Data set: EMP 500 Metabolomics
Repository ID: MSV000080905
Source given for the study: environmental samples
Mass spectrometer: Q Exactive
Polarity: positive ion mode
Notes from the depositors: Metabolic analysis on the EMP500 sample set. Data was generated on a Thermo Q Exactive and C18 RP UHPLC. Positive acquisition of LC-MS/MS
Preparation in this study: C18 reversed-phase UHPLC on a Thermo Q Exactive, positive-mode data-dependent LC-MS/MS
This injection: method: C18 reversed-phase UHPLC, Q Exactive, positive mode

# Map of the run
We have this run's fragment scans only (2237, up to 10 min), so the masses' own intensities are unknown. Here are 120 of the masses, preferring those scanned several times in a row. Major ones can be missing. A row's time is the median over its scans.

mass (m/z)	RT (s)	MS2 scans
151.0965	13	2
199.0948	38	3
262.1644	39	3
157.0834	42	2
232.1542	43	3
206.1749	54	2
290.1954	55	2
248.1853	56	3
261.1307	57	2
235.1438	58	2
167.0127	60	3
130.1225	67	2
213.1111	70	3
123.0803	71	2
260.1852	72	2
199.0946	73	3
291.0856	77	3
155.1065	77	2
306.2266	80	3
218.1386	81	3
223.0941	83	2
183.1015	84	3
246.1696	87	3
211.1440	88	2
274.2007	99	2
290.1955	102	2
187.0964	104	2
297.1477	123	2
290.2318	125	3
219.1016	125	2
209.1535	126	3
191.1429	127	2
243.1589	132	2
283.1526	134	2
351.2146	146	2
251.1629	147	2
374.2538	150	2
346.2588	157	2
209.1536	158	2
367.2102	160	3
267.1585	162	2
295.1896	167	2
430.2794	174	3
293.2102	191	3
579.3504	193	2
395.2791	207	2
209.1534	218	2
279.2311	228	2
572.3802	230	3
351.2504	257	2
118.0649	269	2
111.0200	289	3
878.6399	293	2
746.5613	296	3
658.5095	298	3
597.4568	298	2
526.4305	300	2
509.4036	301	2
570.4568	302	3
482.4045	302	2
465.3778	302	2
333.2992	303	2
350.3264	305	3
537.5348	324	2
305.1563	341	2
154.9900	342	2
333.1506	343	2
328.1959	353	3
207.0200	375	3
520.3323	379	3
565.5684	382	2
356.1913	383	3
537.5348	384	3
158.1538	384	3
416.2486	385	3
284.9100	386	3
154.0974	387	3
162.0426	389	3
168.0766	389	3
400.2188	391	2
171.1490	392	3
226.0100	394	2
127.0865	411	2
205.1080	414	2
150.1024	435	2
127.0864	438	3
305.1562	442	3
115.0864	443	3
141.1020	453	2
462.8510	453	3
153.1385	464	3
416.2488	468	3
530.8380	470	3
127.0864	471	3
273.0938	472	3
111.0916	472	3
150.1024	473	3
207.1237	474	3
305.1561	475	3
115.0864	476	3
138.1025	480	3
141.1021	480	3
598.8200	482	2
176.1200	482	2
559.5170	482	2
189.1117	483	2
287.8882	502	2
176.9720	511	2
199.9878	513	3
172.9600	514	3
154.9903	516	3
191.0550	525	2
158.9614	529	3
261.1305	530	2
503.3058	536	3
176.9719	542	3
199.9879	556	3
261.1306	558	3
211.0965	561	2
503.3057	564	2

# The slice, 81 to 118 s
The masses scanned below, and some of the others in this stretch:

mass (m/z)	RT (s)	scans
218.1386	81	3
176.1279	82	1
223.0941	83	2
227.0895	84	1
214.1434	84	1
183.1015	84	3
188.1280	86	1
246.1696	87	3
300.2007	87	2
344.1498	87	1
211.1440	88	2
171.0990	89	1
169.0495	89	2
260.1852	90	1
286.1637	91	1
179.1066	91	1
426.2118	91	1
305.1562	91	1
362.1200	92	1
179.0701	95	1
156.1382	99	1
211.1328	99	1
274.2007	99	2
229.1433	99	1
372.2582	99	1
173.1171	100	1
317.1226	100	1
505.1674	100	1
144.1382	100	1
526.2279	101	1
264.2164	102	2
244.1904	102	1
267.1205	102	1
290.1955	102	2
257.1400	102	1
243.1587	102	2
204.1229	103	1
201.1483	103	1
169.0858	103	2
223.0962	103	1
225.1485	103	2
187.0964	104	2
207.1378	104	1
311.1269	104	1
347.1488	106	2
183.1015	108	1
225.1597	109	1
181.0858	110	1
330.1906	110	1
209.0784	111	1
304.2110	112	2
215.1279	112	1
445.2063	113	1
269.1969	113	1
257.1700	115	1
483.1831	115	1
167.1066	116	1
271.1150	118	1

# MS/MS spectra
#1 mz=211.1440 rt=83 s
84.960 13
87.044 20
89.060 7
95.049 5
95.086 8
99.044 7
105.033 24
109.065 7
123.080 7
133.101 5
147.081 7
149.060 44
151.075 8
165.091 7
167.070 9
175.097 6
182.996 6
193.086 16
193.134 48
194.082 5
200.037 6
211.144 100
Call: Ion formula C11H19N2O2+; adduct and structure open. (p = 1.00).
Peak assignments:
- 87.044 = C4H7O2+
- 95.049 = C6H7O+
- 95.086 = C7H11+
- 99.044 = C5H7O2+
- 105.033 = C7H5O+
- 109.065 = C7H9O+
- 123.080 = C8H11O+
- 133.101 = C10H13+
- 147.081 = C10H11O+
- 151.075 = C9H11O2+
- 165.091 = C10H13O2+
- 193.134 = C11H17N2O+
- 211.144 = C11H19N2O2+ precursor

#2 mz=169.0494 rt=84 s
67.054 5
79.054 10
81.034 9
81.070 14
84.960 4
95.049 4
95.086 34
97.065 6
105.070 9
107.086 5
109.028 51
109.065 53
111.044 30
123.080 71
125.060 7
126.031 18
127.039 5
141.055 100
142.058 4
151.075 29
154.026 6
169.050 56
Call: Likely formula C8H8O4 ([M+H]+, ion C8H9O4+). (p = 0.96).
Candidates for C8H8O4 [M+H]+, with the chance of each:
- 2,6-Dimethoxyquinone, COC1=CC(=O)C=C(OC)C1=O: 18%
- 2,5-Dimethoxy-1,4-benzoquinone, COC1=CC(=O)C(OC)=CC1=O: 14%
- 4,5-dimethoxycyclohexa-3,5-diene-1,2-dione, COC1=CC(=O)C(=O)C=C1OC: 5%
- 3,5-dimethoxycyclohexa-3,5-diene-1,2-dione, COC1=CC(=O)C(=O)C(OC)=C1: 4%
- other: 59%
Peak assignments:
- 67.054 = C5H7+
- 79.054 = C6H7+
- 81.034 = C5H5O+
- 81.070 = C6H9+
- 95.049 = C6H7O+
- 97.065 = C6H9O+
- 109.028 = C6H5O2+
- 111.044 = C6H7O2+
- 125.060 = C7H9O2+
- 126.031 = C6H6O3+•
- 127.039 = C6H7O3+
- 141.055 = C7H9O3+
- 169.050 = C8H9O4+ precursor

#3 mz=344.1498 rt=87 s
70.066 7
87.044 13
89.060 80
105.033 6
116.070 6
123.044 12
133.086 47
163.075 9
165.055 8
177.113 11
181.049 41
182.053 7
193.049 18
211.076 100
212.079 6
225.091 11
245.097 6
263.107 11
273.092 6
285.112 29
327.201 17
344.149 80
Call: Ion formula C19H22NO5+; adduct and structure open. (p = 0.98).
Peak assignments:
- 87.044 = C4H7O2+
- 105.033 = C7H5O+
- 123.044 = C7H7O2+
- 163.075 = C10H11O2+
- 165.055 = C9H9O3+
- 181.049 = C9H9O4+
- 193.049 = C10H9O4+
- 211.076 = C14H11O2+
- 225.091 = C15H13O2+
- 245.097 = C18H13O+
- 263.107 = C18H15O2+
- 273.092 = C19H13O2+
- 285.112 = C17H17O4+
- 344.149 = C19H22NO5+ precursor

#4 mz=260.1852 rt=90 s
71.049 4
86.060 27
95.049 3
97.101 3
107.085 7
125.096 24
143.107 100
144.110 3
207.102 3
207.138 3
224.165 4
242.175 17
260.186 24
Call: Ion formula C13H26NO4+; adduct and structure open. (p = 0.99).
Peak assignments:
- 86.060 = C4H8NO+
- 107.085 = C8H11+
- 125.096 = C8H13O+
- 143.107 = C8H15O2+
- 242.175 = C13H24NO3+
- 260.186 = C13H26NO4+ precursor

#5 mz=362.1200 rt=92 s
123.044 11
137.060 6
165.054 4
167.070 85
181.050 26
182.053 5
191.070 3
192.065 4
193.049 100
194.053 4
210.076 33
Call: Formula candidates: C16H21NNaO7+, score 0.35; C13H20N3O9+, score 0.30; C14H24N3O4S2+, score 0.18.

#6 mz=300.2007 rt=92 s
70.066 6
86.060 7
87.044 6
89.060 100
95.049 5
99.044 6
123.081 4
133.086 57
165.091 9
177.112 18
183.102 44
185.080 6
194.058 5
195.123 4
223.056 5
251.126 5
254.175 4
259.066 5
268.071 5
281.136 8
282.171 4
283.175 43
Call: Likely Hexaethylene glycol, OCCOCCOCCOCCOCCOCCO (C12H26O7, [M+NH4]+). (p = 0.88).
Candidates for C12H26O7 [M+NH4]+, with the chance of each:
- Hexaethylene glycol, OCCOCCOCCOCCOCCOCCO: 88%
- other: 12%
Peak assignments:
- 87.044 = C4H7O2+
- 89.060 = C4H9O2+ from *CCOCCO
- 95.049 = C6H7O+
- 99.044 = C5H7O2+
- 133.086 = C6H13O3+ from *CCOCCOCCO
- 165.091 = C10H13O2+
- 183.102 = C10H15O3+
- 283.175 = C12H27O7+

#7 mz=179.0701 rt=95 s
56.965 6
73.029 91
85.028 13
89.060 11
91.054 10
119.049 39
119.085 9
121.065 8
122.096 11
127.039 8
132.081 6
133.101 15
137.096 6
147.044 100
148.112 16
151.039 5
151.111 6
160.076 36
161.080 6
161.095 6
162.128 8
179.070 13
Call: Likely formula C10H10O3 ([M+H]+, ion C10H11O3+). (p = 0.88).
Peak assignments:
- 73.029 = C3H5O2+
- 85.028 = C4H5O2+
- 91.054 = C7H7+
- 119.049 = C8H7O+
- 121.065 = C8H9O+
- 127.039 = C6H7O3+
- 147.044 = C9H7O2+
- 151.039 = C8H7O3+
- 179.070 = C10H11O3+ precursor

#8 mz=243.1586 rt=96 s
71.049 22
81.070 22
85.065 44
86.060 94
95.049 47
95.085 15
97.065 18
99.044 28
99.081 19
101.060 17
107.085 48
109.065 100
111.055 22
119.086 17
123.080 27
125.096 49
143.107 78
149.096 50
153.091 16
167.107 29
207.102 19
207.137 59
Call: Likely formula C13H22O4 ([M+H]+, ion C13H23O4+). (p = 0.83).
Peak assignments:
- 71.049 = C4H7O+
- 81.070 = C6H9+
- 85.065 = C5H9O+
- 95.049 = C6H7O+
- 95.085 = C7H11+
- 97.065 = C6H9O+
- 99.044 = C5H7O2+
- 99.081 = C6H11O+
- 101.060 = C5H9O2+
- 107.085 = C8H11+
- 109.065 = C7H9O+
- 119.086 = C9H11+
- 123.080 = C8H11O+
- 125.096 = C8H13O+
- 143.107 = C8H15O2+
- 149.096 = C10H13O+
- 153.091 = C9H13O2+
- 167.107 = C10H15O2+
- 207.137 = C13H19O2+

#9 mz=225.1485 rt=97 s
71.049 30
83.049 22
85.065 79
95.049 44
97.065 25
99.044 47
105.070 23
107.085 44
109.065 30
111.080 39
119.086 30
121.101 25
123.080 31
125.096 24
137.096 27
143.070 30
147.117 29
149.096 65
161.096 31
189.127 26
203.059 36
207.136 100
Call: Comes out with scan 8, and the two masses fit one molecule, C13H22O4, as [M+H]+ there and [M+H-H2O]+ here. So this ion is probably C13H21O3+.
Peak assignments:
- 71.049 = C4H7O+
- 83.049 = C5H7O+
- 85.065 = C5H9O+
- 95.049 = C6H7O+
- 97.065 = C6H9O+
- 99.044 = C5H7O2+
- 105.070 = C8H9+
- 107.085 = C8H11+
- 109.065 = C7H9O+
- 111.080 = C7H11O+
- 119.086 = C9H11+
- 121.101 = C9H13+
- 123.080 = C8H11O+
- 125.096 = C8H13O+
- 137.096 = C9H13O+
- 143.070 = C7H11O3+
- 147.117 = C11H15+
- 149.096 = C10H13O+
- 161.096 = C11H13O+
- 189.127 = C13H17O+

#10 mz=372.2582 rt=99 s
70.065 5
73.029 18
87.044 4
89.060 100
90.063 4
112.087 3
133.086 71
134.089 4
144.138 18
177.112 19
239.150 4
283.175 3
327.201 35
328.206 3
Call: Likely formula C16H34O8 ([M+NH4]+, ion C16H38NO8+). (p = 0.86). Likely class: Organooxygen compounds.
Peak assignments:
- 73.029 = C3H5O2+
- 87.044 = C4H7O2+
- 89.060 = C4H9O2+
- 133.086 = C6H13O3+
- 177.112 = C8H17O4+
- 327.201 = C14H31O8+

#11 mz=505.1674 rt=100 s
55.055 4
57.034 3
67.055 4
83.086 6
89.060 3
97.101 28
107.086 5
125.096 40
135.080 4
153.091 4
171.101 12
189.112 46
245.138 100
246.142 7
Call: A weak lead: LPI 9:1;O2, C18H33O14P, [M+H]+. (p = 0.66).
Peak assignments:
- 55.055 = C4H7+
- 67.055 = C5H7+
- 83.086 = C6H11+
- 97.101 = C7H13+
- 107.086 = C8H11+
- 125.096 = C8H13O+
- 153.091 = C9H13O2+
- 171.101 = C9H15O3+
- 189.112 = C9H17O4+
- 245.138 = C12H21O5+

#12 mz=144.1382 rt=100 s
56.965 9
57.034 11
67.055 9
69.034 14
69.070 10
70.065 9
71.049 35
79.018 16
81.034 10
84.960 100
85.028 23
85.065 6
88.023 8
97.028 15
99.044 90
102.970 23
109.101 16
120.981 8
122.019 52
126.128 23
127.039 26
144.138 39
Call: Likely formula C8H17NO ([M+H]+, ion C8H18NO+). Much of the strong signal is not assigned to this ion.

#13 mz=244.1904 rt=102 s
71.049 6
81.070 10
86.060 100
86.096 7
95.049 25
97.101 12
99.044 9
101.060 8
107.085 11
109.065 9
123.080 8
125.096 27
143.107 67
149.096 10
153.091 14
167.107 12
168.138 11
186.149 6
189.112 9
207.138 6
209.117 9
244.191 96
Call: Likely formula C13H25NO3 ([M+H]+, ion C13H26NO3+). (p = 0.86). Likely class: Carboxylic acids and derivatives.
Peak assignments:
- 71.049 = C4H7O+
- 81.070 = C6H9+
- 86.060 = C4H8NO+
- 86.096 = C5H12N+
- 95.049 = C6H7O+
- 97.101 = C7H13+
- 99.044 = C5H7O2+
- 101.060 = C5H9O2+
- 107.085 = C8H11+
- 109.065 = C7H9O+
- 123.080 = C8H11O+
- 125.096 = C8H13O+
- 143.107 = C8H15O2+
- 149.096 = C10H13O+
- 167.107 = C10H15O2+
- 168.138 = C10H18NO+
- 186.149 = C10H20NO2+
- 244.191 = C13H26NO3+ precursor

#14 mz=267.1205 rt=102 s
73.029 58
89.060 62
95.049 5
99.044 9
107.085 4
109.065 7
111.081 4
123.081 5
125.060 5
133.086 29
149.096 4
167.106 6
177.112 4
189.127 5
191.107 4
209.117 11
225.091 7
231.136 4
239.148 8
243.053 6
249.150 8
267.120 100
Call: Best ion formula, uncertain: C12H20NaO5+. This scan alone may not settle the call. (p = 0.78).
Peak assignments:
- 73.029 = C3H5O2+
- 89.060 = C4H9O2+
- 95.049 = C6H7O+
- 99.044 = C5H7O2+
- 107.085 = C8H11+
- 109.065 = C7H9O+
- 111.081 = C7H11O+
- 123.081 = C8H11O+
- 125.060 = C7H9O2+
- 133.086 = C6H13O3+
- 149.096 = C10H13O+
- 167.106 = C10H15O2+
- 177.112 = C8H17O4+
- 191.107 = C12H15O2+
- 209.117 = C12H17O3+
- 267.120 = C12H20NaO5+ precursor

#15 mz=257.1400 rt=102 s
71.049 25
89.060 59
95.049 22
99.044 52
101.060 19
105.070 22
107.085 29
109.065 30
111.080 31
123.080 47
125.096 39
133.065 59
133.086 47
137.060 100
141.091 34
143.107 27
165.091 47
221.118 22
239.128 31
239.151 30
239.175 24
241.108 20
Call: Likely formula C13H20O5 ([M+H]+, ion C13H21O5+). (p = 0.80).
Peak assignments:
- 71.049 = C4H7O+
- 89.060 = C4H9O2+
- 95.049 = C6H7O+
- 99.044 = C5H7O2+
- 101.060 = C5H9O2+
- 105.070 = C8H9+
- 107.085 = C8H11+
- 109.065 = C7H9O+
- 111.080 = C7H11O+
- 123.080 = C8H11O+
- 125.096 = C8H13O+
- 133.065 = C9H9O+
- 133.086 = C6H13O3+
- 137.060 = C8H9O2+
- 141.091 = C8H13O2+
- 143.107 = C8H15O2+
- 165.091 = C10H13O2+
- 221.118 = C13H17O3+
- 239.128 = C13H19O4+
- 241.108 = C12H17O5+

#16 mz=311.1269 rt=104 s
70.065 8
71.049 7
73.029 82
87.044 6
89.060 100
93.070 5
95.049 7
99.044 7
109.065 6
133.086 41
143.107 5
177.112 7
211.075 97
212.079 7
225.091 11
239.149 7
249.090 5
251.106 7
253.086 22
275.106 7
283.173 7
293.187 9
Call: Likely formula C19H18O4 ([M+H]+, ion C19H19O4+). (p = 0.80).
Peak assignments:
- 71.049 = C4H7O+
- 73.029 = C3H5O2+
- 87.044 = C4H7O2+
- 93.070 = C7H9+
- 95.049 = C6H7O+
- 99.044 = C5H7O2+
- 109.065 = C7H9O+
- 211.075 = C14H11O2+
- 225.091 = C15H13O2+
- 249.090 = C17H13O2+
- 251.106 = C17H15O2+
- 253.086 = C16H13O3+
- 275.106 = C19H15O2+

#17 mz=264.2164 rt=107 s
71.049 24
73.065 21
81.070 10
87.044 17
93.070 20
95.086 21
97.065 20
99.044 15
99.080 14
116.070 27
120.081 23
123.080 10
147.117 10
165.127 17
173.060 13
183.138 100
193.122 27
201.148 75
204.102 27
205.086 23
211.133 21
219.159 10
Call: Best ion formula, uncertain: C13H30NO4+. (p = 0.71).
Peak assignments:
- 71.049 = C4H7O+
- 73.065 = C4H9O+
- 81.070 = C6H9+
- 87.044 = C4H7O2+
- 93.070 = C7H9+
- 95.086 = C7H11+
- 97.065 = C6H9O+
- 99.044 = C5H7O2+
- 99.080 = C6H11O+
- 123.080 = C8H11O+
- 147.117 = C11H15+
- 165.127 = C11H17O+
- 183.138 = C11H19O2+
- 201.148 = C11H21O3+
- 219.159 = C11H23O4+

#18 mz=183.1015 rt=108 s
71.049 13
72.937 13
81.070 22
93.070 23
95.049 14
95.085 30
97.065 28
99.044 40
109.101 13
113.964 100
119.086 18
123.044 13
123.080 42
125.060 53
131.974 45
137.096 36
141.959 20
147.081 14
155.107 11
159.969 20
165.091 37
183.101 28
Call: Ion formula C10H15O3+; adduct and structure open. This scan alone may not settle the call. (p = 0.97).
Peak assignments:
- 71.049 = C4H7O+
- 81.070 = C6H9+
- 93.070 = C7H9+
- 95.049 = C6H7O+
- 95.085 = C7H11+
- 97.065 = C6H9O+
- 99.044 = C5H7O2+
- 109.101 = C8H13+
- 119.086 = C9H11+
- 123.044 = C7H7O2+
- 123.080 = C8H11O+
- 125.060 = C7H9O2+
- 137.096 = C9H13O+
- 147.081 = C10H11O+
- 155.107 = C9H15O2+
- 165.091 = C10H13O2+
- 183.101 = C10H15O3+ precursor

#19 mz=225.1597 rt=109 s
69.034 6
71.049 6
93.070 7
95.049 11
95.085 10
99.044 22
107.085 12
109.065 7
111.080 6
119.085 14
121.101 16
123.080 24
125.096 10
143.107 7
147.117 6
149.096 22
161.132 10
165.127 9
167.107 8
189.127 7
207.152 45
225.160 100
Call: Likely formula C12H20N2O2 ([M+H]+, ion C12H21N2O2+). (p = 0.98).
Peak assignments:
- 69.034 = C4H5O+
- 71.049 = C4H7O+
- 93.070 = C7H9+
- 95.049 = C6H7O+
- 95.085 = C7H11+
- 99.044 = C5H7O2+
- 107.085 = C8H11+
- 109.065 = C7H9O+
- 111.080 = C7H11O+
- 119.085 = C9H11+
- 121.101 = C9H13+
- 123.080 = C8H11O+
- 125.096 = C8H13O+
- 143.107 = C8H15O2+
- 147.117 = C11H15+
- 149.096 = C10H13O+
- 165.127 = C11H17O+
- 167.107 = C10H15O2+
- 225.160 = C12H21N2O2+ precursor

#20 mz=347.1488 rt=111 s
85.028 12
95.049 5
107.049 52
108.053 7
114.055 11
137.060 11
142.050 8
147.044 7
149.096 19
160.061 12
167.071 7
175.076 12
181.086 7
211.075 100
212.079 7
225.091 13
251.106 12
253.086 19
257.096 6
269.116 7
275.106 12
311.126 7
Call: [M+H]+ of C19H22O6; a weak lead is Oc1ccc2cc1-c1cc(ccc1O)CC(O)C(O)CC(O)C(O)C2 or something close to it. (p = 0.50).
Candidates for C19H22O6 [M+H]+, with the chance of each:
- Oc1ccc2cc1-c1cc(ccc1O)CC(O)C(O)CC(O)C(O)C2: 35%
- Oc1ccc2cc1-c1cc(ccc1O)CC(O)C(O)C(O)CC(O)C2: 10%
- other: 55%
Peak assignments:
- 85.028 = C4H5O2+
- 95.049 = C6H7O+
- 107.049 = C7H7O+
- 137.060 = C8H9O2+
- 147.044 = C9H7O2+
- 149.096 = C10H13O+
- 167.071 = C9H11O3+
- 175.076 = C11H11O2+
- 181.086 = C10H13O3+
- 211.075 = C14H11O2+
- 225.091 = C15H13O2+
- 251.106 = C17H15O2+
- 253.086 = C16H13O3+
- 257.096 = C19H13O+
- 269.116 = C17H17O3+
- 275.106 = C19H15O2+
- 311.126 = C19H19O4+

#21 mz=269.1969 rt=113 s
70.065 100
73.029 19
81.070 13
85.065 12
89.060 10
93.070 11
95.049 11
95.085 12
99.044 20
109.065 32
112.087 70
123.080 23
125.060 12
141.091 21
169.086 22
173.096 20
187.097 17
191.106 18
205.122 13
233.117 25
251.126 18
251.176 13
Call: Best ion formula, uncertain: C13H25N4O2+. This scan alone may not settle the call. (p = 0.69).
Peak assignments:
- 70.065 = C4H8N+
- 73.029 = C3H5O2+
- 81.070 = C6H9+
- 85.065 = C5H9O+
- 93.070 = C7H9+
- 95.049 = C6H7O+
- 95.085 = C7H11+
- 99.044 = C5H7O2+
- 109.065 = C7H9O+
- 112.087 = C5H10N3+
- 123.080 = C8H11O+
- 125.060 = C7H9O2+
- 141.091 = C8H13O2+
- 191.106 = C10H13N3O+•

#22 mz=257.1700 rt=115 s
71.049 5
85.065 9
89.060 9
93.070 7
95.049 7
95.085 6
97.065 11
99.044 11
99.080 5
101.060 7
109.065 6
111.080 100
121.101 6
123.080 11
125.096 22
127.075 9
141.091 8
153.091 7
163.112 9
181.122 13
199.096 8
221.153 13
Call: By mass alone: 121.101 C9H13+, 95.085 C7H11+, 93.070 C7H9+, 71.049 C4H7O+.

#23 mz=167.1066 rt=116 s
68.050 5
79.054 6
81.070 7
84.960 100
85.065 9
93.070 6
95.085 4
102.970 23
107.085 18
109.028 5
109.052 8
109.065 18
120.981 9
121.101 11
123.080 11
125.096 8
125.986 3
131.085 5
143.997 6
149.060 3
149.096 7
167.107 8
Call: Likely formula C10H14O2 ([M+H]+, ion C10H15O2+).

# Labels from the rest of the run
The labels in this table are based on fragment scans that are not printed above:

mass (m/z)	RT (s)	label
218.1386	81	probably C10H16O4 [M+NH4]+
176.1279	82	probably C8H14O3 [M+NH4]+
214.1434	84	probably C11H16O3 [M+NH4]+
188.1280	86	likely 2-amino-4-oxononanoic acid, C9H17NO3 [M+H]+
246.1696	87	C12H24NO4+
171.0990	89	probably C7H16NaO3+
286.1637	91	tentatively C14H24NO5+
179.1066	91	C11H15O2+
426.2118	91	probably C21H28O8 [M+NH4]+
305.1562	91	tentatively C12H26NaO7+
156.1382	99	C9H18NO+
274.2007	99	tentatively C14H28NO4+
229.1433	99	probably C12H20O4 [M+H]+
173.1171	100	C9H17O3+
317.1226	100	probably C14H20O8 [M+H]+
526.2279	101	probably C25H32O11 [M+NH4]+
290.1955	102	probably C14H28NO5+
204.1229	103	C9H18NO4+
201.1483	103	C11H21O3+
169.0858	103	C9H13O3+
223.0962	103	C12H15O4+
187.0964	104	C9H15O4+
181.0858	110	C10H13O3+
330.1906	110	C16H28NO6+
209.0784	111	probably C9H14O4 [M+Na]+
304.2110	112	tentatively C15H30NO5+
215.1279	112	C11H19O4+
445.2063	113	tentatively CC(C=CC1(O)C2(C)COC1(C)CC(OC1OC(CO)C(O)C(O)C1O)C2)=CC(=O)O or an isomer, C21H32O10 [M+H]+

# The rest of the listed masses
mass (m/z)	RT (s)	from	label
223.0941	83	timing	probably [M+Na]+ of the molecule that gives 218.1386 (C10H16O4)
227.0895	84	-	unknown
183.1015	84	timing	probably [M+H-H2O]+ of the molecule that gives 218.1386 (C10H16O4)
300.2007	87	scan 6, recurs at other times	likely Hexaethylene glycol, C12H26O7 [M+NH4]+, usually a lab contaminant (perhaps background, or a peak's tail)
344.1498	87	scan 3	C19H22NO5+
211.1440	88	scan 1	C11H19N2O2+
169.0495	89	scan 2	probably C8H8O4 [M+H]+
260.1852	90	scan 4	C13H26NO4+
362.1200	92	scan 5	unknown
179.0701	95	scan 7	probably C10H10O3 [M+H]+
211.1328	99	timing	probably [M+H-H2O]+ of the molecule that gives 229.1433 (C12H20O4)
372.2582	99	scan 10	probably C16H34O8 [M+NH4]+
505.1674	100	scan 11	tentatively LPI 9:1;O2, C18H33O14P [M+H]+
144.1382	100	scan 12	probably C8H17NO [M+H]+ (the spectrum may be mixed)
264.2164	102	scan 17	tentatively C13H30NO4+
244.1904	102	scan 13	probably C13H25NO3 [M+H]+
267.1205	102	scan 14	tentatively C12H20NaO5+
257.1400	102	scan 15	probably C13H20O5 [M+H]+
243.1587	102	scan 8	probably C13H22O4 [M+H]+
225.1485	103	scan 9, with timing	probably [M+H-H2O]+ of the molecule that gives 243.1587 (C13H22O4)
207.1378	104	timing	probably [M+H-2H2O]+ of the molecule that gives 243.1587 (C13H22O4)
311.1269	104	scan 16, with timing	probably [M+H-2H2O]+ of the molecule that gives 347.1488 (tentatively Oc1ccc2cc1-c1cc(ccc1O)CC(O)C(O)CC(O)C(O)C2 or an isomer)
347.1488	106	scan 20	tentatively Oc1ccc2cc1-c1cc(ccc1O)CC(O)C(O)CC(O)C(O)C2 or an isomer, C19H22O6 [M+H]+
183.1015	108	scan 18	probably C10H15O3+
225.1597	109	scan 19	probably C12H20N2O2 [M+H]+
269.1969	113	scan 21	tentatively C13H25N4O2+
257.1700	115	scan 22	unknown
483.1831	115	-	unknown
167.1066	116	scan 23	probably C10H14O2 [M+H]+
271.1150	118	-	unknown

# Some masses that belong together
- At 81 s, 3 masses probably come from one molecule, C10H16O4: 218.1386 [M+NH4]+, 223.0941 [M+Na]+ and 183.1015 [M+H-H2O]+.
- At 99 s, 2 masses probably come from one molecule, C12H20O4: 229.1433 [M+H]+ and 211.1328 [M+H-H2O]+.
- At 102 s, 3 masses probably come from one molecule, C13H22O4: 243.1587 [M+H]+, 225.1485 [M+H-H2O]+ and 207.1378 [M+H-2H2O]+.
- At 106 s, 2 masses probably come from one molecule, tentatively Oc1ccc2cc1-c1cc(ccc1O)CC(O)C(O)CC(O)C(O)C2 or an isomer (C19H22O6): 347.1488 [M+H]+ and 311.1269 [M+H-2H2O]+.